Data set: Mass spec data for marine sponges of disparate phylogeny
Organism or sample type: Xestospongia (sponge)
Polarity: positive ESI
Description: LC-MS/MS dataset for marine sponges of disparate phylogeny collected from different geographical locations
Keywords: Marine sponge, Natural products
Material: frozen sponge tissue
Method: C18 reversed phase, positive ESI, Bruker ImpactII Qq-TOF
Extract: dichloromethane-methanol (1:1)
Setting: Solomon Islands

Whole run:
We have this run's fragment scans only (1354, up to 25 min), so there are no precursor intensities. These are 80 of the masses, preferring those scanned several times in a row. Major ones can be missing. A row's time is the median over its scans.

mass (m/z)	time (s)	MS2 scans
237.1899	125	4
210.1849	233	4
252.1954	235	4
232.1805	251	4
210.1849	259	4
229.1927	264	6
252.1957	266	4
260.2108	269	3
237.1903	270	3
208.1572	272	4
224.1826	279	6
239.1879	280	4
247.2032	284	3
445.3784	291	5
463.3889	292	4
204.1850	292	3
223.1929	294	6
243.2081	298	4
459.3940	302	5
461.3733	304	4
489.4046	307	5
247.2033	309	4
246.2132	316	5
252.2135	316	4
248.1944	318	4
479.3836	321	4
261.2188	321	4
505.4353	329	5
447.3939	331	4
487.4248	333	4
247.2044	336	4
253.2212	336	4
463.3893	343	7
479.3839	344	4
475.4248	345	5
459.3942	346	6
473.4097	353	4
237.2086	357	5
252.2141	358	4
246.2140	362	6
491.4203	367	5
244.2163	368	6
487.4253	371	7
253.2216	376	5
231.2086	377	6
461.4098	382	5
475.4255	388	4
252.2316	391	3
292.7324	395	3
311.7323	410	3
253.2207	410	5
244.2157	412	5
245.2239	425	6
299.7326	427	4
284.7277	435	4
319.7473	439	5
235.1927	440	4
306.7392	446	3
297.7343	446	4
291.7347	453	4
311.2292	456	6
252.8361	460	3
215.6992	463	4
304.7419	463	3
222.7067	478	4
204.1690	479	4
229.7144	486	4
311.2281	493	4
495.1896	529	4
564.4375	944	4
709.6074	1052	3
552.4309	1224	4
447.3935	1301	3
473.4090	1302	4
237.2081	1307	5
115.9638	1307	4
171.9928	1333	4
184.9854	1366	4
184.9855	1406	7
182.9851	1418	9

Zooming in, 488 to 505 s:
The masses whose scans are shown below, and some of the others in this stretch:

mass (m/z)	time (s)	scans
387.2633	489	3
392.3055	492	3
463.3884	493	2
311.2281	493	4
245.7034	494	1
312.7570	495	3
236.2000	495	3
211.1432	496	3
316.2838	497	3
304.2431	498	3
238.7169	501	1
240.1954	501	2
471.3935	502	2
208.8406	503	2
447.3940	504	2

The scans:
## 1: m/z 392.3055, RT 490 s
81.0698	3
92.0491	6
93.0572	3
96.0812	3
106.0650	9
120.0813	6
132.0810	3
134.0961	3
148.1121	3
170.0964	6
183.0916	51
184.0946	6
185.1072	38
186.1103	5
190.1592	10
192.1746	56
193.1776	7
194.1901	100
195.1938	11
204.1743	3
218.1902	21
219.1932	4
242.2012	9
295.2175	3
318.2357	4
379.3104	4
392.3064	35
Fragments with one fitting formula: 170.0964 C12H12N+, 120.0813 C8H10N+, 106.0650 C7H8N+, 92.0491 C6H6N+. Candidate ion formulas, none certain: C26H38N3+, score 0.22. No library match.

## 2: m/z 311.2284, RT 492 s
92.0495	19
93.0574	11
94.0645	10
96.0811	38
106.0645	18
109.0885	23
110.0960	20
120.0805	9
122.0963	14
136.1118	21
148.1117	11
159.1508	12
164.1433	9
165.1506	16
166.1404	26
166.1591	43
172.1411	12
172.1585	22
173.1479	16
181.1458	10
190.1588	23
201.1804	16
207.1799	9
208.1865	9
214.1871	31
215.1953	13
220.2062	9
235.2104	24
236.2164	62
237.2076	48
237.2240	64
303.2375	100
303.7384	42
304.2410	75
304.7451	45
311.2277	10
Fragments with one fitting formula: 166.1591 C11H20N+, 164.1433 C11H18N+, 148.1117 C10H14N+, 136.1118 C9H14N+, 122.0963 C8H12N+, 120.0805 C8H10N+, 110.0960 C7H12N+, 96.0811 C6H10N+, 92.0495 C6H6N+. No formula scored well. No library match.

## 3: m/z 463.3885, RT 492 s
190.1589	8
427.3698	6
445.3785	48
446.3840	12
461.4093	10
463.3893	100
The ion is C28H51N2O3+.
Peaks:
190.1589 C13H20N+
427.3698 C28H47N2O+ loss of 2 H2O
445.3785 C28H49N2O2+ loss of H2O
463.3893 C28H51N2O3+ (precursor)

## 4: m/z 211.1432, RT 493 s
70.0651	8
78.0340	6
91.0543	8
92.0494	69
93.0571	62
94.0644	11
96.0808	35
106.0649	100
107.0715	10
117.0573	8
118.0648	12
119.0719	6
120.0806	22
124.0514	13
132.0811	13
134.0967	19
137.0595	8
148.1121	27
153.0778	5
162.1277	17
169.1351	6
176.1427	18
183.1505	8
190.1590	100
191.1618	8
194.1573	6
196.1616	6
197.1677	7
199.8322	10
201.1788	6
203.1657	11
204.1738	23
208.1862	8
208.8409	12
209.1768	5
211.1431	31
Ion C11H19N2O2+, likely [M+H]+ of C11H18N2O2; structure open.
Peaks:
70.0651 C4H8N+
78.0340 C5H4N+
91.0543 C7H7+
92.0494 C6H6N+
94.0644 C6H8N+
96.0808 C6H10N+
106.0649 C7H8N+
118.0648 C8H8N+
120.0806 C8H10N+ loss of C3H9NO2
132.0811 C9H10N+
134.0967 C9H12N+ loss of C2H7NO2
137.0595 C8H9O2+ loss of C3H10N2
148.1121 C10H14N+ loss of CH5NO2
211.1431 C11H19N2O2+ (precursor)

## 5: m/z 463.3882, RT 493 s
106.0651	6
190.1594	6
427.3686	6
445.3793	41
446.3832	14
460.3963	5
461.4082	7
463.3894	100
Ion C28H51N2O3+, likely [M+H]+ of C28H50N2O3; structure open.
Peaks:
106.0651 C7H8N+
190.1594 C13H20N+
427.3686 C28H47N2O+ loss of 2 H2O
445.3793 C28H49N2O2+ loss of H2O
463.3894 C28H51N2O3+ (precursor)

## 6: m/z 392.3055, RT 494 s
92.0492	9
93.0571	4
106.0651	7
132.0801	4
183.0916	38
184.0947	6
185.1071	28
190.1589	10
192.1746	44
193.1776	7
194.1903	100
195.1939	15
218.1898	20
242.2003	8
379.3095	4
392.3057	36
Candidate ion formulas, none certain: C26H38N3+, score 0.55. If C26H38N3+: assigned ions: 218.1898 C15H24N+, 194.1903 C13H24N+, 192.1746 C13H22N+, 190.1589 C13H20N+, 185.1071 C12H13N2+, 183.0916 C12H11N2+, 132.0801 C9H10N+, 106.0651 C7H8N+, 92.0492 C6H6N+. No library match.

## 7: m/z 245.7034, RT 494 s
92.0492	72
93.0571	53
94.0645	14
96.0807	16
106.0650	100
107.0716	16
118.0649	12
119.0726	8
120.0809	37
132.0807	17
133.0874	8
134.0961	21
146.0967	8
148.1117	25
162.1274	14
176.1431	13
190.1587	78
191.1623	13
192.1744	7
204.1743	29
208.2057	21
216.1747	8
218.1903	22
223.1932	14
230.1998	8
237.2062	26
No formula scored well. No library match.

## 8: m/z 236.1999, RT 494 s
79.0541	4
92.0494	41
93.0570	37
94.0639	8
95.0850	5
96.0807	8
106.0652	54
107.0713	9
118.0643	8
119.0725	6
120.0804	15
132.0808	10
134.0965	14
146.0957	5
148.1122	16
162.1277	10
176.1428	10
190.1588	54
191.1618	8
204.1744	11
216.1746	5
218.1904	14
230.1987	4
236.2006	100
Ion C15H26NO+, likely [M+H]+ of C15H25NO; structure open. Likely class: Pyridines and derivatives.
Structure candidates for C15H25NO [M+H]+, most likely first:
10-pyridin-3-yldecan-1-ol, OCCCCCCCCCCc1cccnc1, p=9%
10-pyridin-2-yldecan-1-ol, OCCCCCCCCCCc1ccccn1, p=4%
none of these, p=87%
Peaks:
79.0541 C6H7+
92.0494 C6H6N+
94.0639 C6H8N+
95.0850 C7H11+
96.0807 C6H10N+
106.0652 C7H8N+
118.0643 C8H8N+
120.0804 C8H10N+
134.0965 C9H12N+
148.1122 C10H14N+ loss of C5H12O
162.1277 C11H16N+ loss of C4H10O
176.1428 C12H18N+ loss of C3H8O
190.1588 C13H20N+ loss of C2H6O
204.1744 C14H22N+ loss of CH4O
218.1904 C15H24N+ loss of H2O
236.2006 C15H26NO+ (precursor)

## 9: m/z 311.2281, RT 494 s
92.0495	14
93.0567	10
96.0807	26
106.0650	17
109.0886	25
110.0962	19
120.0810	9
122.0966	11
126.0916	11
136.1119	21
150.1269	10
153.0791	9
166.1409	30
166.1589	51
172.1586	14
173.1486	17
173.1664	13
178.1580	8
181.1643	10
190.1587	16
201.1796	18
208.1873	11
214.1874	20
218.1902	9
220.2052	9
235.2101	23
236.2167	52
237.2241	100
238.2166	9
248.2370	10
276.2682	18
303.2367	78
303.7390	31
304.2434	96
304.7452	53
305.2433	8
Fragments with one fitting formula: 166.1589 C11H20N+, 136.1119 C9H14N+, 122.0966 C8H12N+, 120.0810 C8H10N+, 110.0962 C7H12N+, 106.0650 C7H8N+, 96.0807 C6H10N+, 92.0495 C6H6N+. No formula scored well. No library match.

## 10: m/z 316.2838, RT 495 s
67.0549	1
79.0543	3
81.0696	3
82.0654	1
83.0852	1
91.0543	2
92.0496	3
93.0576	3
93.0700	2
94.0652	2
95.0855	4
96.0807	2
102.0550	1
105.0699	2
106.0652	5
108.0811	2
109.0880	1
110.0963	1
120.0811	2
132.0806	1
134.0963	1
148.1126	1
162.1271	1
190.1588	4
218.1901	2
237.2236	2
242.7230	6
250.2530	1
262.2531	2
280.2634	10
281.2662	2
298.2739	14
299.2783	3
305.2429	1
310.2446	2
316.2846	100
Tentative composition C18H38NO3+.
Structure candidates for C18H37NO3 [M+H]+, most likely first:
Prosopine, CC(O)CCCCCCCCCCC1CCC(O)C(CO)N1, p=13%
2-(hydroxymethyl)-5-tridecylpyrrolidine-3,4-diol, CCCCCCCCCCCCCC1NC(CO)C(O)C1O, p=3%
none of these, p=84%
Peaks:
67.0549 C5H7+
79.0543 C6H7+
81.0696 C6H9+
82.0654 C5H8N+
83.0852 C6H11+
91.0543 C7H7+
92.0496 C6H6N+
93.0700 C7H9+
94.0652 C6H8N+
95.0855 C7H11+
96.0807 C6H10N+
102.0550 C4H8NO2+
105.0699 C8H9+
106.0652 C7H8N+
108.0811 C7H10N+
110.0963 C7H12N+
120.0811 C8H10N+
134.0963 C9H12N+
148.1126 C10H14N+
162.1271 C11H16N+
218.1901 C15H24N+
250.2530 C17H32N+
262.2531 C18H32N+ loss of 3 H2O
280.2634 C18H34NO+ loss of 2 H2O
298.2739 C18H36NO2+ loss of H2O
316.2846 C18H38NO3+ (precursor)

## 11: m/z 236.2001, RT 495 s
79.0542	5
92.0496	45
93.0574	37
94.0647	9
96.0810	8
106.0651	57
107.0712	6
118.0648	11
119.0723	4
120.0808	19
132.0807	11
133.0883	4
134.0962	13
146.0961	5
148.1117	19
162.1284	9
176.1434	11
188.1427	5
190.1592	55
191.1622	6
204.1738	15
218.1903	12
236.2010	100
Ion C15H26NO+, likely [M+H]+ of C15H25NO; structure open. Likely class: Pyridines and derivatives.
Structure candidates for C15H25NO [M+H]+, most likely first:
10-pyridin-3-yldecan-1-ol, OCCCCCCCCCCc1cccnc1, p=9%
10-pyridin-2-yldecan-1-ol, OCCCCCCCCCCc1ccccn1, p=4%
none of these, p=87%
Peaks:
79.0542 C6H7+
92.0496 C6H6N+
94.0647 C6H8N+
96.0810 C6H10N+
106.0651 C7H8N+
118.0648 C8H8N+
120.0808 C8H10N+
134.0962 C9H12N+
148.1117 C10H14N+ loss of C5H12O
162.1284 C11H16N+ loss of C4H10O
176.1434 C12H18N+ loss of C3H8O
188.1427 C13H18N+
190.1592 C13H20N+ loss of C2H6O
204.1738 C14H22N+ loss of CH4O
218.1903 C15H24N+ loss of H2O
236.2010 C15H26NO+ (precursor)

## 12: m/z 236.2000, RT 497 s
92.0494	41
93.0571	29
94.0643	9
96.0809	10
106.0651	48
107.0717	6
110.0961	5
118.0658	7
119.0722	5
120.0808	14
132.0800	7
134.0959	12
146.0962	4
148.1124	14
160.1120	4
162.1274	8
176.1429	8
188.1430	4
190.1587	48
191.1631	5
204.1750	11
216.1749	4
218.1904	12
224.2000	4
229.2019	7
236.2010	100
Ion C15H26NO+, likely [M+H]+ of C15H25NO; structure open. Likely class: Pyridines and derivatives.
Structure candidates for C15H25NO [M+H]+, most likely first:
10-pyridin-3-yldecan-1-ol, OCCCCCCCCCCc1cccnc1, p=17%
10-pyridin-2-yldecan-1-ol, OCCCCCCCCCCc1ccccn1, p=4%
none of these, p=79%
Peaks:
92.0494 C6H6N+
94.0643 C6H8N+
96.0809 C6H10N+
106.0651 C7H8N+
110.0961 C7H12N+
118.0658 C8H8N+
120.0808 C8H10N+
134.0959 C9H12N+
148.1124 C10H14N+ loss of C5H12O
162.1274 C11H16N+ loss of C4H10O
176.1429 C12H18N+ loss of C3H8O
188.1430 C13H18N+
190.1587 C13H20N+ loss of C2H6O
204.1750 C14H22N+ loss of CH4O
218.1904 C15H24N+ loss of H2O
236.2010 C15H26NO+ (precursor)

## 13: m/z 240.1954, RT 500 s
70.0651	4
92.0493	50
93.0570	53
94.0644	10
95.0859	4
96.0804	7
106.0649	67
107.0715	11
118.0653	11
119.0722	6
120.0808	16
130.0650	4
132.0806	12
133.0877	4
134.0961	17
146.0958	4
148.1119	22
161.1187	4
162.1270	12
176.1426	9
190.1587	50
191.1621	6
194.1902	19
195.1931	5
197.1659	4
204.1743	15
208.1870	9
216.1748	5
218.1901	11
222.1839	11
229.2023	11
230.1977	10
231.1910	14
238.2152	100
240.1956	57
Neutral losses: H2O to 222.1839, 2 H2O to 204.1743, CH2O2 to 194.1902. Fragments with one fitting formula: 96.0804 C6H10N+. No formula scored well. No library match.

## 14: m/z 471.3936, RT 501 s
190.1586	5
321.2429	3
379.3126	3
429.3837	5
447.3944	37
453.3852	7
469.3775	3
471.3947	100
Formula C30H50N2O2 ([M+H]+), rings plus double bonds: 7. No structure assigned.
Peaks:
190.1586 C13H20N+
429.3837 C28H49N2O+ loss of C2H2O
453.3852 C30H49N2O+ loss of H2O
471.3947 C30H51N2O2+ (precursor)

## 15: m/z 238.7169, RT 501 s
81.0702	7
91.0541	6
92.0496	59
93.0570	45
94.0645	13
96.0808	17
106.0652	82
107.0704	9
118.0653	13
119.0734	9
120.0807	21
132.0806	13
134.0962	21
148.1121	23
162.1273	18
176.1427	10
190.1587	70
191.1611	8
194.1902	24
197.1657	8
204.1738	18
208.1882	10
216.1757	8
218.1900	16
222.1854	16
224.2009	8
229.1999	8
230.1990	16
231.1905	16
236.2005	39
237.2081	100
No formula scored well. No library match.

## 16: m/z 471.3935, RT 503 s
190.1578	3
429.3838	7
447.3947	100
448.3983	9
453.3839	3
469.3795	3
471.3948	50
C30H51N2O2+ fits the precursor's mass; [M+H]+ of C30H50N2O2. Structure not assigned.
Peaks:
429.3838 C28H49N2O+ loss of C2H2O
471.3948 C30H51N2O2+ (precursor)

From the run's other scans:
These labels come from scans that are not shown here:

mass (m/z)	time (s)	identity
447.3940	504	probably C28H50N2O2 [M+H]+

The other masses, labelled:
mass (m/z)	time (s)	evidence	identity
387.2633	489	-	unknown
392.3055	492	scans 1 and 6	unknown
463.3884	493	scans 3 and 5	probably C28H50N2O3 [M+H]+
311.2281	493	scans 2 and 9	unknown
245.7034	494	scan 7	unknown
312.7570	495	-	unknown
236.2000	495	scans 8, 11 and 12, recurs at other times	probably C15H25NO [M+H]+ (perhaps background, or a peak's tail)
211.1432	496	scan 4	probably C11H18N2O2 [M+H]+
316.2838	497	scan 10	tentatively C18H38NO3+
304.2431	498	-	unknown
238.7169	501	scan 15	unknown
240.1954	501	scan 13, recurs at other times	unknown (perhaps background, or a peak's tail)
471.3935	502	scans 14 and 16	probably C30H50N2O2 [M+H]+
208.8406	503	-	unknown